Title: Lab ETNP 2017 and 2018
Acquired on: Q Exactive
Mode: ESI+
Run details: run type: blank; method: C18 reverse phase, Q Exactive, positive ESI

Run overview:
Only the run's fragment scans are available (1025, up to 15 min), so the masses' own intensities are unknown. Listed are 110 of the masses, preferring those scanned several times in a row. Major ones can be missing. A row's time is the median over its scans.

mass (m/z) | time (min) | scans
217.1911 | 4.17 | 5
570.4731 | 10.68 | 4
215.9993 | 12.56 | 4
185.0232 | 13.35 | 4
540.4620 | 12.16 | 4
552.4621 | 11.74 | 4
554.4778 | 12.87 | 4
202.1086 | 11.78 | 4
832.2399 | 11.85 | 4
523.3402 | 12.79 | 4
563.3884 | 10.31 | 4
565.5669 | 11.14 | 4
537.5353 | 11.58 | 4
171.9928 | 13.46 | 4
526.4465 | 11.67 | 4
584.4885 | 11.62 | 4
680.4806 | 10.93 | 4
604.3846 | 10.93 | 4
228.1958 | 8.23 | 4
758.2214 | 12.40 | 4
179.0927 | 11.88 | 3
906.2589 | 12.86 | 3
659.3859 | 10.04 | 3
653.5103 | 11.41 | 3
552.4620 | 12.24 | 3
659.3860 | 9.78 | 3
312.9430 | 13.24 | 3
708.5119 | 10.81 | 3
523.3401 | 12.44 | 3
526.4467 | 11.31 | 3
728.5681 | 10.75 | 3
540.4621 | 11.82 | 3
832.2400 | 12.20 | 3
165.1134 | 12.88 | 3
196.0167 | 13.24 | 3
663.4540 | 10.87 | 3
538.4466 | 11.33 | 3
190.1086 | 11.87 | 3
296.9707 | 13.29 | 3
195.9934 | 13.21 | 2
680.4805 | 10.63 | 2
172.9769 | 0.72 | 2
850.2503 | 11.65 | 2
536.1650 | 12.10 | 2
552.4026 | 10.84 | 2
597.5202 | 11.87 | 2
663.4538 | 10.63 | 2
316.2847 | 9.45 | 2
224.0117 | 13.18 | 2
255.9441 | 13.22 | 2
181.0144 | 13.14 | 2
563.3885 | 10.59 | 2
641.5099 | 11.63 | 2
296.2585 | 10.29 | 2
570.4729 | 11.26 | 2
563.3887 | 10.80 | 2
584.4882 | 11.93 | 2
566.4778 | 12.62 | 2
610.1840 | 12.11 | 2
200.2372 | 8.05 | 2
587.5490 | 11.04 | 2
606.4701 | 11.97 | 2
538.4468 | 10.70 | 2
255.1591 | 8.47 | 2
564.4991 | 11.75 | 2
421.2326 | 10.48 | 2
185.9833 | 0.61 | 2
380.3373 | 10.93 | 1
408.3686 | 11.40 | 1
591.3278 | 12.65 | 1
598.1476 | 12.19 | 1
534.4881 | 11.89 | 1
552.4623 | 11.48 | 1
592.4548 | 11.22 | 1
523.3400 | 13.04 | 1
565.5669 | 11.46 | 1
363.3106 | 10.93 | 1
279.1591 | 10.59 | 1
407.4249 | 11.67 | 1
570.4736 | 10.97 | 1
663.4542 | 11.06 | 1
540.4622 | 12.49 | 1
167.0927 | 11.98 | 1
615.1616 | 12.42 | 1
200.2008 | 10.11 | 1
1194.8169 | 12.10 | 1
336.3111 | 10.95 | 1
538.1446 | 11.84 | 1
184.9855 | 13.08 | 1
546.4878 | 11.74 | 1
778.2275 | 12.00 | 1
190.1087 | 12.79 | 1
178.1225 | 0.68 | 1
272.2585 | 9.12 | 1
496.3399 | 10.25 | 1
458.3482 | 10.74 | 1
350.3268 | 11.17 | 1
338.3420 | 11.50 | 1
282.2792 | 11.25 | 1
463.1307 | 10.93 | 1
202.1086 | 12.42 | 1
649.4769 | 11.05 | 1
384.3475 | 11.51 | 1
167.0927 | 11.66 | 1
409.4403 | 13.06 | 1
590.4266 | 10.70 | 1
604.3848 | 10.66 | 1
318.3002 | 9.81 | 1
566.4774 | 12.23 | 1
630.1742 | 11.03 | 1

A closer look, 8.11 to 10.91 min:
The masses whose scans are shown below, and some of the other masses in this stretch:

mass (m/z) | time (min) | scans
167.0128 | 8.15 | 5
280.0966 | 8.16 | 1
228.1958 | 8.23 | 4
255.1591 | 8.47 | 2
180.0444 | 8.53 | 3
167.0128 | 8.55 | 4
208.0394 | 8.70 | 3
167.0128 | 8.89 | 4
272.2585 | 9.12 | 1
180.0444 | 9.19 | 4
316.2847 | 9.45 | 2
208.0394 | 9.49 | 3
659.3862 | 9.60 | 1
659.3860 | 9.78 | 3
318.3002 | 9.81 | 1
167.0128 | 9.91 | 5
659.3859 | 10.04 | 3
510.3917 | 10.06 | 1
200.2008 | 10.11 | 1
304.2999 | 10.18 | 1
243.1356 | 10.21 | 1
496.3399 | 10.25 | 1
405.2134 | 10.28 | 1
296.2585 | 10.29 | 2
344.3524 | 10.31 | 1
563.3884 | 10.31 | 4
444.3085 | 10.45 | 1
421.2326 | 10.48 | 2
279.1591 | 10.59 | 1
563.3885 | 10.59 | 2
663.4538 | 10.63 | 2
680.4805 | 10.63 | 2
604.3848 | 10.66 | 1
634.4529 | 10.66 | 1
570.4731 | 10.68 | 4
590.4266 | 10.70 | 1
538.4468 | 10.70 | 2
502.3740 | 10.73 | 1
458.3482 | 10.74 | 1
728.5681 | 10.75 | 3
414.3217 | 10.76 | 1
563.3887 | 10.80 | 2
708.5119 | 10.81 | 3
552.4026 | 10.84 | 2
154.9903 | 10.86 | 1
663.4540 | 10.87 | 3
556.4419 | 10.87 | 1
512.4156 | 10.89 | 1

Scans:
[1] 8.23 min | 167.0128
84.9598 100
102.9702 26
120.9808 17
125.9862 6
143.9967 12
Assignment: Likely inorganic or metal-containing ion.

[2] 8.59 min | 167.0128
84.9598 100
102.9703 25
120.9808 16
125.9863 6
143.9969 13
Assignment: Likely inorganic or metal-containing ion.

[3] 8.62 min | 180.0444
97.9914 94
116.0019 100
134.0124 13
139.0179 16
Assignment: Likely calcium adduct ion: CaC6H10N3O+.

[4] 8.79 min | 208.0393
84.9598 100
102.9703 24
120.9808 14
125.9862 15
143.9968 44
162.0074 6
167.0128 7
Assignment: Likely calcium adduct ion: CaC7H10N3O2+.

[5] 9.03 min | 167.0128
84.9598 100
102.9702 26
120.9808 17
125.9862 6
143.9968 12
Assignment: Likely inorganic or metal-containing ion.

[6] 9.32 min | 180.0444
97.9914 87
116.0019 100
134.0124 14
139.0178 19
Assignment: Likely calcium adduct ion: CaC6H10N3O+.

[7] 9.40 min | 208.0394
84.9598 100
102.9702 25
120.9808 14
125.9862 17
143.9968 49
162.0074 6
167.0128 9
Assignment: Likely calcium adduct ion: CaC7H10N3O2+.

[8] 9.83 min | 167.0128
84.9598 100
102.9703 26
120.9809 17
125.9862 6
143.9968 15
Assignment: Likely inorganic or metal-containing ion.

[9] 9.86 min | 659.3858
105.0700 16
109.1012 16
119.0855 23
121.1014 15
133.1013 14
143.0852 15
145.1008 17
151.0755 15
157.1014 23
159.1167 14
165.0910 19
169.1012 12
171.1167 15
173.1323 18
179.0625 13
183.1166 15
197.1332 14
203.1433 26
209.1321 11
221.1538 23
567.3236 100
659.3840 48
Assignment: Formula candidates: C41H56O5P+ 0.22. Low-mass fragments fit 173.1323 C13H17+, 171.1167 C13H15+, 169.1012 C13H13+, 159.1167 C12H15+, 157.1014 C12H13+, 145.1008 C11H13+, 143.0852 C11H11+, 133.1013 C10H13+, 121.1014 C9H13+, 119.0855 C9H11+, 109.1012 C8H13+, 105.0700 C8H9+.

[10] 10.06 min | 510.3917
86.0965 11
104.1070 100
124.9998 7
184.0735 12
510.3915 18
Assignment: Probably LPC O-18:0, C26H56NO6P, as [M+H]+.
Assigned peaks:
86.0965 C5H12N+
104.1070 C5H14NO+
124.9998 C2H6O4P+
184.0735 C5H15NO4P+
510.3915 precursor

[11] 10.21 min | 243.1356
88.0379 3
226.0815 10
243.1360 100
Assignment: Ion formula C14H20NaO2+; adduct and structure open. Another ion of the same compound would help confirm this.

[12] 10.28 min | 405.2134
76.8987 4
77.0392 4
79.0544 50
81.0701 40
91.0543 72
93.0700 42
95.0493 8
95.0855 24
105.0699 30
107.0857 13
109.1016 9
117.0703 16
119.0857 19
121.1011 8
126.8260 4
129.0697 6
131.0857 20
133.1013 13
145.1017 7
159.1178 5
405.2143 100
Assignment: Best ion formula, uncertain: C20H29N4O5+. This spectrum alone may not be enough to confirm it.
Assigned peaks:
77.0392 C6H5+
79.0544 C6H7+
81.0701 C6H9+
91.0543 C7H7+
93.0700 C7H9+
95.0493 C6H7O+
95.0855 C7H11+
105.0699 C8H9+
107.0857 C8H11+
109.1016 C8H13+
117.0703 C9H9+
119.0857 C9H11+
121.1011 C9H13+
129.0697 C10H9+
131.0857 C10H11+
133.1013 C10H13+
145.1017 C11H13+
159.1178 C12H15+
405.2143 precursor

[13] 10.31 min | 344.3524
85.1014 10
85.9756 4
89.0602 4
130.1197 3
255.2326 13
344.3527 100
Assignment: Best ion formula, uncertain: C21H46NO2+.

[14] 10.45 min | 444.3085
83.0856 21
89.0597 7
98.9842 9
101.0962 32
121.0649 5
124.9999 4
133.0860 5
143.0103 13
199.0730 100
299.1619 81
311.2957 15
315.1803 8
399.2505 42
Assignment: C20H47NO7P+; most likely C20H43O7P as [M+NH4]+. No structure assigned.
Assigned peaks:
83.0856 C6H11+
89.0597 C4H9O2+
98.9842 H4O4P+
101.0962 C6H13O+
121.0649 C8H9O+
124.9999 C2H6O4P+
133.0860 C6H13O3+
143.0103 C2H8O5P+
199.0730 C6H16O5P+
299.1619 C12H28O6P+
399.2505 C18H40O7P+ (C2H7N lost)
Candidates for C20H43O7P [M+NH4]+, with the chance of each:
CCCCCCOCCOP(=O)(OCCOCCCC)OCCOCCCC (in silico) (10%)
other (90%)

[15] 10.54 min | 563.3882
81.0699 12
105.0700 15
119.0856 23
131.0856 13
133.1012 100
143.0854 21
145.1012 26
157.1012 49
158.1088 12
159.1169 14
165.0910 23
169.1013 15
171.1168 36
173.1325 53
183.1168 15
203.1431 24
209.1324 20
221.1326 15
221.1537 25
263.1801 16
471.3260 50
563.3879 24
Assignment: C40H51O2+; most likely C40H50O2 as [M+H]+. No structure assigned. Class: Prenol lipids.
Assigned peaks:
81.0699 C6H9+
105.0700 C8H9+
119.0856 C9H11+
131.0856 C10H11+
133.1012 C10H13+
143.0854 C11H11+
145.1012 C11H13+
157.1012 C12H13+
158.1088 C12H14+•
159.1169 C12H15+
165.0910 C10H13O2+
169.1013 C13H13+
171.1168 C13H15+
173.1325 C13H17+
183.1168 C14H15+
203.1431 C14H19O+
209.1324 C16H17+
221.1326 C17H17+
221.1537 C14H21O2+
263.1801 C20H23+
471.3260 C33H43O2+ (C7H8 lost)
563.3879 precursor

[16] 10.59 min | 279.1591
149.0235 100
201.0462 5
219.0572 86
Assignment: C16H23O4+; most likely C16H22O4 as [M+H]+. No structure assigned. A better scan would help confirm this.
Assigned peaks:
149.0235 C8H5O3+
Candidates for C16H22O4 [M+H]+, with the chance of each:
Diisobutyl phthalate, CC(C)COC(=O)c1ccccc1C(=O)OCC(C)C (29%)
Octyl hydrogen phthalate, CCCCCCCCOC(=O)c1ccccc1C(=O)O (10%)
Dibutyl phthalate, CCCCOC(=O)c1ccccc1C(=O)OCCCC (5%)
2-Methyl butyl propyl phthalate, CCCOC(=O)c1ccccc1C(=O)OCC(C)CC (5%)
other (51%)

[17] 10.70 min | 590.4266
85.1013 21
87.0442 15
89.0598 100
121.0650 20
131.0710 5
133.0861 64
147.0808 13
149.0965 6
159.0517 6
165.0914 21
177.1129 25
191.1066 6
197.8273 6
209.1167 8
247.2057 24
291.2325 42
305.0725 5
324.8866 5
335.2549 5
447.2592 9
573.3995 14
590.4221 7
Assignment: Tentatively CCCCCCCCCc1ccc(OCCOCCOCCOCCOCCOCCOCCOCCO)cc1 or a related isomer (C31H56O9, [M+NH4]+). Class: Phenol ethers.
Assigned peaks:
85.1013 C6H13+
87.0442 C4H7O2+
121.0650 C8H9O+
131.0710 C6H11O3+
147.0808 C10H11O+
149.0965 C10H13O+
165.0914 C10H13O2+
191.1066 C12H15O2+
209.1167 C12H17O3+
247.2057 C17H27O+
291.2325 C19H31O2+
447.2592 C22H39O9+
573.3995 C31H57O9+ (NH3 lost)
590.4221 precursor
Candidates for C31H56O9 [M+NH4]+, with the chance of each:
CCCCCCCCCc1ccc(OCCOCCOCCOCCOCCOCCOCCOCCO)cc1 (30%)
CCCCCCC(C)(C)c1ccc(OCCOCCOCCOCCOCCOCCOCCOCCO)cc1 (20%)
other (50%)

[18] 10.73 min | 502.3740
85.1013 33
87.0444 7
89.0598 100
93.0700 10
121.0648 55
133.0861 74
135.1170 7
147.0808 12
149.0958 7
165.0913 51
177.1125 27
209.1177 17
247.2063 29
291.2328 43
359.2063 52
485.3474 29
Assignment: C27H52NO7+; most likely C27H48O7 as [M+NH4]+. No structure assigned.
Assigned peaks:
85.1013 C6H13+
87.0444 C4H7O2+
93.0700 C7H9+
121.0648 C8H9O+
135.1170 C10H15+
147.0808 C10H11O+
149.0958 C10H13O+
165.0913 C10H13O2+
209.1177 C12H17O3+
247.2063 C17H27O+
359.2063 C18H31O7+
485.3474 C27H49O7+ (NH3 lost)
Candidates for C27H48O7 [M+NH4]+, with the chance of each:
CCCCCCC(C)(C)c1ccc(OCCOCCOCCOCCOCCOCCO)cc1 (21%)
CCCCCCCCCc1ccc(OCCOCCOCCOCCOCCOCCO)cc1 (14%)
other (65%)

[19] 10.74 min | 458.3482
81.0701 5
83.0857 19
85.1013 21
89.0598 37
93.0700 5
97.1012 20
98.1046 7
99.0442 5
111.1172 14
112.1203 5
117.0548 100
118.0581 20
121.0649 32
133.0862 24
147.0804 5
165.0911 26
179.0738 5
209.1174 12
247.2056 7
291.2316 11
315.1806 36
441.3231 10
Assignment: C25H48NO6+; most likely C25H44O6 as [M+NH4]+. No structure assigned.
Assigned peaks:
81.0701 C6H9+
83.0857 C6H11+
85.1013 C6H13+
93.0700 C7H9+
97.1012 C7H13+
99.0442 C5H7O2+
111.1172 C8H15+
117.0548 C5H9O3+
121.0649 C8H9O+
147.0804 C10H11O+
165.0911 C10H13O2+
209.1174 C12H17O3+
247.2056 C17H27O+
315.1806 C16H27O6+
Candidates for C25H44O6 [M+NH4]+, with the chance of each:
CCCCCCCCCc1ccc(OCCOCCOCCOCCOCCO)cc1 (11%)
CCCCCCC(C)(C)c1ccc(OCCOCCOCCOCCOCCO)cc1 (10%)
other (79%)

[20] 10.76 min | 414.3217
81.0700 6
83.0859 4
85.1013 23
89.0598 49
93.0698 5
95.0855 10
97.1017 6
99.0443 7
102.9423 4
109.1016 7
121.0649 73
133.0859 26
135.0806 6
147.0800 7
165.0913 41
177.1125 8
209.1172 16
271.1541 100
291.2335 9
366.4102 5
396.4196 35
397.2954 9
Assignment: C23H44NO5+; most likely C23H40O5 as [M+NH4]+. No structure assigned.
Assigned peaks:
81.0700 C6H9+
83.0859 C6H11+
85.1013 C6H13+
93.0698 C7H9+
95.0855 C7H11+
97.1017 C7H13+
99.0443 C5H7O2+
109.1016 C8H13+
121.0649 C8H9O+
135.0806 C9H11O+
147.0800 C10H11O+
165.0913 C10H13O2+
209.1172 C12H17O3+
271.1541 C14H23O5+
397.2954 C23H41O5+ (NH3 lost)

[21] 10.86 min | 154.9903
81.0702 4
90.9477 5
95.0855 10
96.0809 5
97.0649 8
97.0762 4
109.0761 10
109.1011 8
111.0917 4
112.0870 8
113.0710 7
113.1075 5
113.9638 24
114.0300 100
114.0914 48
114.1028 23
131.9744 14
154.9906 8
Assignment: No confident match or formula.

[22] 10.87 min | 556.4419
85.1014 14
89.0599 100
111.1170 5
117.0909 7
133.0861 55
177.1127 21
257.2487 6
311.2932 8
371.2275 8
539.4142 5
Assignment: Tentatively Octaethylene glycol monododecyl ether, CCCCCCCCCCCCOCCOCCOCCOCCOCCOCCOCCOCCO or a related isomer (C28H58O9, [M+NH4]+).
Assigned peaks:
85.1014 C6H13+
89.0599 C4H9O2+
111.1170 C8H15+
117.0909 C6H13O2+
133.0861 C6H13O3+
177.1127 C8H17O4+
371.2275 C16H35O9+
539.4142 C28H59O9+ (NH3 lost)

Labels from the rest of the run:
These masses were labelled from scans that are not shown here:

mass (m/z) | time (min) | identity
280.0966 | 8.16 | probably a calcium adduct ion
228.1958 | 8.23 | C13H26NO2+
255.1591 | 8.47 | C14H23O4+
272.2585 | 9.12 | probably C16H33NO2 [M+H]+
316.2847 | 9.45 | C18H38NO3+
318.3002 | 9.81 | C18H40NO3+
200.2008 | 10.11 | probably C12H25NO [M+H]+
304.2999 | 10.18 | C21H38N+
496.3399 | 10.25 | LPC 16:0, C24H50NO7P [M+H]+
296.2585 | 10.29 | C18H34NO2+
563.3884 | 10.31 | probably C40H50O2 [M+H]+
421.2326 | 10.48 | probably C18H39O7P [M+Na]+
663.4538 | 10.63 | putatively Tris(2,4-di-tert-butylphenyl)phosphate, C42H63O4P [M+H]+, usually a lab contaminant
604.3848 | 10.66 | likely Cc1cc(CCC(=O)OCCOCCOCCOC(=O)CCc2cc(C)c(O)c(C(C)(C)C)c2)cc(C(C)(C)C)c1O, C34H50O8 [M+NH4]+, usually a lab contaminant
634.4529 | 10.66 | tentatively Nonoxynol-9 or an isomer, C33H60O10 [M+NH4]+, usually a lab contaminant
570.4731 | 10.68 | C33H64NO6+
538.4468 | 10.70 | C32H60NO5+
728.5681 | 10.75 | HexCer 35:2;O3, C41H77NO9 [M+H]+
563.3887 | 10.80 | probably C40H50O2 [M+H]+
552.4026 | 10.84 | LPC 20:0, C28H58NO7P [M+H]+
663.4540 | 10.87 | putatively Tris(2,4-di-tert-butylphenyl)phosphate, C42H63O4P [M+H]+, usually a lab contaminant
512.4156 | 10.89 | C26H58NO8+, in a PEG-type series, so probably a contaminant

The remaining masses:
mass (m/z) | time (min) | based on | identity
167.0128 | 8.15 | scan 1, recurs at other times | probably an inorganic or metal-containing ion (perhaps background, or a peak's tail)
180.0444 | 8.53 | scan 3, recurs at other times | probably a calcium adduct ion (perhaps background, or a peak's tail)
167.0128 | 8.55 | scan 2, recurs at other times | probably an inorganic or metal-containing ion (perhaps background, or a peak's tail)
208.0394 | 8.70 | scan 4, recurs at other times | probably a calcium adduct ion (perhaps background, or a peak's tail)
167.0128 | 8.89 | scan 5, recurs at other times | probably an inorganic or metal-containing ion (perhaps background, or a peak's tail)
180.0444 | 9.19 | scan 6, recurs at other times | probably a calcium adduct ion (perhaps background, or a peak's tail)
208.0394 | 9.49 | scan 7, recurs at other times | probably a calcium adduct ion (perhaps background, or a peak's tail)
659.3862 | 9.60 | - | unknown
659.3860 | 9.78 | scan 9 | unknown
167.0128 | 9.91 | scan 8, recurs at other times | probably an inorganic or metal-containing ion (perhaps background, or a peak's tail)
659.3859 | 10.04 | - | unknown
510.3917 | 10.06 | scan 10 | likely LPC O-18:0, C26H56NO6P [M+H]+
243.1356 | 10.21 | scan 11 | probably C14H20NaO2+
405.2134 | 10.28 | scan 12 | tentatively C20H29N4O5+
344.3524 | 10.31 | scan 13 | tentatively C21H46NO2+
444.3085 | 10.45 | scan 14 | probably C20H43O7P [M+NH4]+
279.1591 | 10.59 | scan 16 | probably C16H22O4 [M+H]+
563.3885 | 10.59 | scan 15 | probably C40H50O2 [M+H]+
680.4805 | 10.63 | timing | probably [M+NH4]+ of the molecule that gives 663.4538 (putatively Tris(2,4-di-tert-butylphenyl)phosphate), usually a lab contaminant
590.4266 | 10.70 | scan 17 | tentatively CCCCCCCCCc1ccc(OCCOCCOCCOCCOCCOCCOCCOCCO)cc1 or an isomer, C31H56O9 [M+NH4]+, usually a lab contaminant
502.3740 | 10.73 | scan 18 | probably C27H48O7 [M+NH4]+
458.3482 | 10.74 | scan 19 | probably C25H44O6 [M+NH4]+
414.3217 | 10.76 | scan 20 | probably C23H40O5 [M+NH4]+
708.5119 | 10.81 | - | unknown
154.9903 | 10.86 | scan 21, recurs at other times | unknown (perhaps background, or a peak's tail)
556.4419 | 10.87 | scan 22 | tentatively Octaethylene glycol monododecyl ether or an isomer, C28H58O9 [M+NH4]+, usually a lab contaminant

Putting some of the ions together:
- At 10.63 min, 2 masses probably come from one molecule, putatively Tris(2,4-di-tert-butylphenyl)phosphate (C42H63O4P), usually a lab contaminant: 663.4538 [M+H]+ and 680.4805 [M+NH4]+.